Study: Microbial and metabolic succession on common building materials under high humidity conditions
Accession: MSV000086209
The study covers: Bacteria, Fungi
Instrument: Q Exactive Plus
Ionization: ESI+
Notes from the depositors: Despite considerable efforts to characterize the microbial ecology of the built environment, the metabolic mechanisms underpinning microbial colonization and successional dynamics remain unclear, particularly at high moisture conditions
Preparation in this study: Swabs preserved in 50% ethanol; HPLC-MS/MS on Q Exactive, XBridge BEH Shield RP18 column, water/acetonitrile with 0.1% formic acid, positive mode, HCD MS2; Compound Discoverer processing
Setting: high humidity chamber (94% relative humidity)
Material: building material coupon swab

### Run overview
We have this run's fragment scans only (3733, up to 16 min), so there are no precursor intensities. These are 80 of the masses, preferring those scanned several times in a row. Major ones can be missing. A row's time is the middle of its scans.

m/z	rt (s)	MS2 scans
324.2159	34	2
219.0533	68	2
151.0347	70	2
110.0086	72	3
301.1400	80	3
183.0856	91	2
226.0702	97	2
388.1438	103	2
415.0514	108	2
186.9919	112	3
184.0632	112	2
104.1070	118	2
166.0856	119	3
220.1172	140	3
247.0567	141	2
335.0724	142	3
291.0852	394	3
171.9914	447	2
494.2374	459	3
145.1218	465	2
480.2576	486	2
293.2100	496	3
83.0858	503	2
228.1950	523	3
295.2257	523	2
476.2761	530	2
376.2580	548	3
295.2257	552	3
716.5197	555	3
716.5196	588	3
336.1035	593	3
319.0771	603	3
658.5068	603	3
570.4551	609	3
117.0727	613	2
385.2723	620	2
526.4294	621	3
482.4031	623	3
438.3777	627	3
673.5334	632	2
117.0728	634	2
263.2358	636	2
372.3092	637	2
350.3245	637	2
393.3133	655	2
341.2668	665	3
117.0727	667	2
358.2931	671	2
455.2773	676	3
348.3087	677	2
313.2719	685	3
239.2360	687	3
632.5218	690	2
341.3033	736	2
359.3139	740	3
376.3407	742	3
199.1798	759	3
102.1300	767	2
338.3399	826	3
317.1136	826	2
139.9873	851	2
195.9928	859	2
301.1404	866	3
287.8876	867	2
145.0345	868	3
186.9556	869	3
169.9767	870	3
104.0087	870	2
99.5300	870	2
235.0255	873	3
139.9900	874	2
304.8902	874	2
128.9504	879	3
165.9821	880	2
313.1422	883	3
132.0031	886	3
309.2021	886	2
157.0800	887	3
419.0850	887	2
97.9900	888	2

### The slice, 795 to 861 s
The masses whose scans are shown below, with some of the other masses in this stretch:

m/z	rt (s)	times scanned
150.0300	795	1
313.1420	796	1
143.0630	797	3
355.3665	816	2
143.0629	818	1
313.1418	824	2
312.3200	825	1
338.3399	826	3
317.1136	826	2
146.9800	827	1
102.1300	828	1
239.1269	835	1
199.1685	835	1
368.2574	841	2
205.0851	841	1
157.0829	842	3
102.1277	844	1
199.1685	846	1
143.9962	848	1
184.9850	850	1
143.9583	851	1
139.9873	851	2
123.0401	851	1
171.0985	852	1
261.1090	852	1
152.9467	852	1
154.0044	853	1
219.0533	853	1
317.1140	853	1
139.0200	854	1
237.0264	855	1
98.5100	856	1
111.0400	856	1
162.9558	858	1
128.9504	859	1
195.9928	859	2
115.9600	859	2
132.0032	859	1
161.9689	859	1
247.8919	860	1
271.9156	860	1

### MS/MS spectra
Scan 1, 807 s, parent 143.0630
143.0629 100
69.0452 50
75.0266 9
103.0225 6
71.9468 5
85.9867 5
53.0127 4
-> Ion C6H11N2S+, likely [M+H]+ of C6H10N2S; structure open.
Ranked candidates for C6H10N2S [M+H]+:
- 2-pyrazol-1-ylpropane-2-thiol, CC(C)(S)n1cccn1: 11%
- 2-imidazol-1-ylpropane-2-thiol, CC(C)(S)n1ccnc1: 6%
- 3-imidazol-1-ylpropane-1-thiol, SCCCn1ccnc1: 4%
- other: 79%
Assigned peaks:
- 53.0127 C2HN2+ (loss of C4H10S)
- 69.0452 C3H5N2+ (loss of C3H6S)
- 75.0266 C3H7S+ (loss of C3H4N2)
- 143.0629 C6H11N2S+ (precursor)

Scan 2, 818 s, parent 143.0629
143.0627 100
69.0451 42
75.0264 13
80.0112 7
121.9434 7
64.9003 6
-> Ion C6H11N2S+, likely [M+H]+ of C6H10N2S; structure open.
Assigned peaks:
- 69.0451 C3H5N2+ (loss of C3H6S)
- 75.0264 C3H7S+ (loss of C3H4N2)
- 143.0627 C6H11N2S+ (precursor)

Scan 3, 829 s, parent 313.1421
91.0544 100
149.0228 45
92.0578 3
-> [M+H]+ of C19H20O4: Benzyl butyl phthalate, CCCCOC(=O)c1ccccc1C(=O)OCc1ccccc1, or an isomer much like it. Likely class: Benzene and substituted derivatives.
Ranked candidates for C19H20O4 [M+H]+:
- Benzyl butyl phthalate, CCCCOC(=O)c1ccccc1C(=O)OCc1ccccc1: 48%
- other: 52%
Assigned peaks:
- 91.0544 C7H7+
- 149.0228 C8H5O3+

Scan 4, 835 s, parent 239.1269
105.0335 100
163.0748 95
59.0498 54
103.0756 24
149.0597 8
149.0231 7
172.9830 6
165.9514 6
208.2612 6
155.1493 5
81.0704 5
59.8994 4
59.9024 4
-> Ion C13H19O4+, likely [M+H]+ of C13H18O4; structure open.
Ranked candidates for C13H18O4 [M+H]+:
- 2-[2-(2-methoxyethoxy)ethoxy]-1-phenylethanone, COCCOCCOCC(=O)c1ccccc1: 14%
- 1-(2-hydroxypropoxy)propan-2-yl benzoate, CC(O)COCC(C)OC(=O)c1ccccc1: 9%
- other: 77%
Assigned peaks:
- 59.0498 C3H7O+
- 81.0704 C6H9+
- 103.0756 C5H11O2+
- 105.0335 C7H5O+
- 149.0597 C9H9O2+ (loss of C4H10O2)
- 163.0748 C10H11O2+ (loss of C3H8O2)

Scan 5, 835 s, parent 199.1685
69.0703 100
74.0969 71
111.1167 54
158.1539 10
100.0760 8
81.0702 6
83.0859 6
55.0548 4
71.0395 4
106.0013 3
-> Ion C12H23O2+, likely [M+H]+ of C12H22O2; structure open.
Assigned peaks:
- 55.0548 C4H7+
- 69.0703 C5H9+
- 81.0702 C6H9+
- 83.0859 C6H11+
- 111.1167 C8H15+ (loss of C4H8O2)

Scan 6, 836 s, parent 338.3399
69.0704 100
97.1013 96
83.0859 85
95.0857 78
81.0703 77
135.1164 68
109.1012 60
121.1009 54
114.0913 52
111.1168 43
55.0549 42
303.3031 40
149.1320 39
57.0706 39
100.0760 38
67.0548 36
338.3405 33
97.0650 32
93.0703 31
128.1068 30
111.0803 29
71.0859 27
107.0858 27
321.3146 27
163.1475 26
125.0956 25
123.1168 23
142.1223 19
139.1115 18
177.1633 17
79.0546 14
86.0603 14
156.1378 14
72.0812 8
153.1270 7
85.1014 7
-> Composition C22H44NO+; not identified further. Likely class: Fatty Acyls.
Assigned peaks:
- 55.0549 C4H7+
- 57.0706 C4H9+
- 67.0548 C5H7+
- 69.0704 C5H9+
- 71.0859 C5H11+
- 72.0812 C4H10N+
- 79.0546 C6H7+
- 81.0703 C6H9+
- 83.0859 C6H11+
- 85.1014 C6H13+
- 86.0603 C4H8NO+
- 93.0703 C7H9+
- 95.0857 C7H11+
- 97.0650 C6H9O+
- 97.1013 C7H13+
- 100.0760 C5H10NO+
- 107.0858 C8H11+
- 109.1012 C8H13+
- 111.0803 C7H11O+
- 111.1168 C8H15+
- 114.0913 C6H12NO+
- 121.1009 C9H13+
- 123.1168 C9H15+
- 125.0956 C8H13O+
- 128.1068 C7H14NO+
- 135.1164 C10H15+
- 139.1115 C9H15O+
- 142.1223 C8H16NO+
- 149.1320 C11H17+
- 153.1270 C10H17O+
- 156.1378 C9H18NO+
- 163.1475 C12H19+
- 177.1633 C13H21+
- 303.3031 C22H39+ (loss of H2O + NH3)
- 321.3146 C22H41O+ (loss of NH3)
- 338.3405 C22H44NO+ (precursor)

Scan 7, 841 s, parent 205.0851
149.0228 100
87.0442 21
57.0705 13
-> Composition C12H13O3+; not identified further.
Assigned peaks:
- 57.0705 C4H9+
- 87.0442 C4H7O2+
- 149.0228 C8H5O3+ (loss of C4H8)

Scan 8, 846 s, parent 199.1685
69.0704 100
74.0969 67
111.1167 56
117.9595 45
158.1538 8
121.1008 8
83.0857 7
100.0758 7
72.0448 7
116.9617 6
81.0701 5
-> Ion C12H23O2+, likely [M+H]+ of C12H22O2; structure open.
Assigned peaks:
- 69.0704 C5H9+
- 81.0701 C6H9+
- 83.0857 C6H11+
- 111.1167 C8H15+ (loss of C4H8O2)
- 121.1008 C9H13+

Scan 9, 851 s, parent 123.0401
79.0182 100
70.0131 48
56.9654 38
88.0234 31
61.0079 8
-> Reads as magnesium adduct ion (MgC4H7N2O+). This scan alone may not settle the call.

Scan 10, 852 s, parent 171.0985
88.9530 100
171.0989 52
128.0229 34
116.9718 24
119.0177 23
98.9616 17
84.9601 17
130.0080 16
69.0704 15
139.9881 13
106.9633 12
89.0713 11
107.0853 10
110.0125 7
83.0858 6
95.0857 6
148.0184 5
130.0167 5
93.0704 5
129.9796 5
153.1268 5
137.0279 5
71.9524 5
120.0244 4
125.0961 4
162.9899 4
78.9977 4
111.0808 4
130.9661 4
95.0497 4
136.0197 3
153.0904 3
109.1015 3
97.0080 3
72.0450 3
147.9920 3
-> Composition C7H16NaO3+; not identified further. Another ion of the same compound would help confirm this. Much of the strong signal is not assigned to this ion.

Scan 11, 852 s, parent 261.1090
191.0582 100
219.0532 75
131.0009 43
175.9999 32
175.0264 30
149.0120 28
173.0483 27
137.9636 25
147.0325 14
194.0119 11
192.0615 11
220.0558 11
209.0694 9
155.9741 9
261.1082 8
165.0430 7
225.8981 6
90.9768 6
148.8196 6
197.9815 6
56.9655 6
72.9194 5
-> Composition C13H18NaO4+; not identified further. Another ion of the same compound would help confirm this. Much of the strong signal is not assigned to this ion.

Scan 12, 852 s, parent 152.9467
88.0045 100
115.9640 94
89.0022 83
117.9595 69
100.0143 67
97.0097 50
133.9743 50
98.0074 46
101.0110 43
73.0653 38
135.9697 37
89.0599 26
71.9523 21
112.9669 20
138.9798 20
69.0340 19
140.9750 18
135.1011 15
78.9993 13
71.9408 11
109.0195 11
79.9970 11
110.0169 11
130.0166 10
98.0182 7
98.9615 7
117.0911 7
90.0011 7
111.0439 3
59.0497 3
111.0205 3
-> No formula scored well. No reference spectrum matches.

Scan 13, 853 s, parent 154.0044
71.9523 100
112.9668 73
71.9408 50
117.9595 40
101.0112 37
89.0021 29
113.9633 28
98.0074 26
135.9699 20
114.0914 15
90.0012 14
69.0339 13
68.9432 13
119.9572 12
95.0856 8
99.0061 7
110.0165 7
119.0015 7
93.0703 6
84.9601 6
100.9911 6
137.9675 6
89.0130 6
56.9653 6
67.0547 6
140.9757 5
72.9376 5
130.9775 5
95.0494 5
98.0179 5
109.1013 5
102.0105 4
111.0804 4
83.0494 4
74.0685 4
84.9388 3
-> No formula scored well. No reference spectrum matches.

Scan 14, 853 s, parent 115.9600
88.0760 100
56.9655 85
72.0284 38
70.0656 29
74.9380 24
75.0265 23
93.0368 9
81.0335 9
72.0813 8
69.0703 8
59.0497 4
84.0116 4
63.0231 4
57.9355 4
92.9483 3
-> No formula scored well. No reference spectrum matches.

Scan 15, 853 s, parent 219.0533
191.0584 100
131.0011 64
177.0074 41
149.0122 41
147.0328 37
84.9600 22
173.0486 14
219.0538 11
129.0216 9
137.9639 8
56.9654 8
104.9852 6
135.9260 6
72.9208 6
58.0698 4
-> Reads as calcium adduct ion (CaC7H15O5+).

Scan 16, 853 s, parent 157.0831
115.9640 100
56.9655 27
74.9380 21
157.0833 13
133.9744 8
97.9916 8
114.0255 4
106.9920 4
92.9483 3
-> Best ion formula, uncertain: C6H14NaO3+. Another ion of the same compound would help confirm this. Much of the strong signal is not assigned to this ion.

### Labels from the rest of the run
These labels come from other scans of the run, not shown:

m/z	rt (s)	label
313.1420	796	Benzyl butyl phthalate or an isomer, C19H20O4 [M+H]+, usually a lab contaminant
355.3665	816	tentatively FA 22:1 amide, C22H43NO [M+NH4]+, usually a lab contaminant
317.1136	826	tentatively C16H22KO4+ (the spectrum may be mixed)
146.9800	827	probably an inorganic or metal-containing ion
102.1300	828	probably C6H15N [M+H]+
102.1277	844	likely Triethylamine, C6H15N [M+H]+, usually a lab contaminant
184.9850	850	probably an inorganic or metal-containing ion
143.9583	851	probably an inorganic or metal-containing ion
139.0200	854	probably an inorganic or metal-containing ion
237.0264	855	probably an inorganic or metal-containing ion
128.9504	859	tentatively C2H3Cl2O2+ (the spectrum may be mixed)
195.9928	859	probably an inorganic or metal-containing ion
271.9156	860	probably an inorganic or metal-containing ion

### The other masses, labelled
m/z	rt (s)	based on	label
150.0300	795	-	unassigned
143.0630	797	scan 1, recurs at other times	probably C6H10N2S [M+H]+ (perhaps background, or a peak's tail)
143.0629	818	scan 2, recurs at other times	probably C6H10N2S [M+H]+ (perhaps background, or a peak's tail)
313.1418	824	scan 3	Benzyl butyl phthalate or an isomer, C19H20O4 [M+H]+, usually a lab contaminant
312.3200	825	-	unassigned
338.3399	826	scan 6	C22H44NO+
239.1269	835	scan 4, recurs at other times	probably C13H18O4 [M+H]+ (perhaps background, or a peak's tail)
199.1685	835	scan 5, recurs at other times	probably C12H22O2 [M+H]+ (perhaps background, or a peak's tail)
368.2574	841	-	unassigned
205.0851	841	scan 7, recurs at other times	C12H13O3+ (perhaps background, or a peak's tail)
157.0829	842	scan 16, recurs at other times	tentatively C6H14NaO3+ (the spectrum may be mixed) (perhaps background, or a peak's tail)
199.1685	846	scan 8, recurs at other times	probably C12H22O2 [M+H]+ (perhaps background, or a peak's tail)
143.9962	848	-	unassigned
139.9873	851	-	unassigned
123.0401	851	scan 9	probably a magnesium adduct ion
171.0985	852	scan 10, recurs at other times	probably C7H16NaO3+ (the spectrum may be mixed) (perhaps background, or a peak's tail)
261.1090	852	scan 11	probably C13H18NaO4+ (the spectrum may be mixed)
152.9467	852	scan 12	unassigned
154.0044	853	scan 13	unassigned
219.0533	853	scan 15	probably a calcium adduct ion
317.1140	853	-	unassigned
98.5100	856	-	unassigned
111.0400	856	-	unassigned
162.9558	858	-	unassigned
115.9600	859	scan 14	unassigned
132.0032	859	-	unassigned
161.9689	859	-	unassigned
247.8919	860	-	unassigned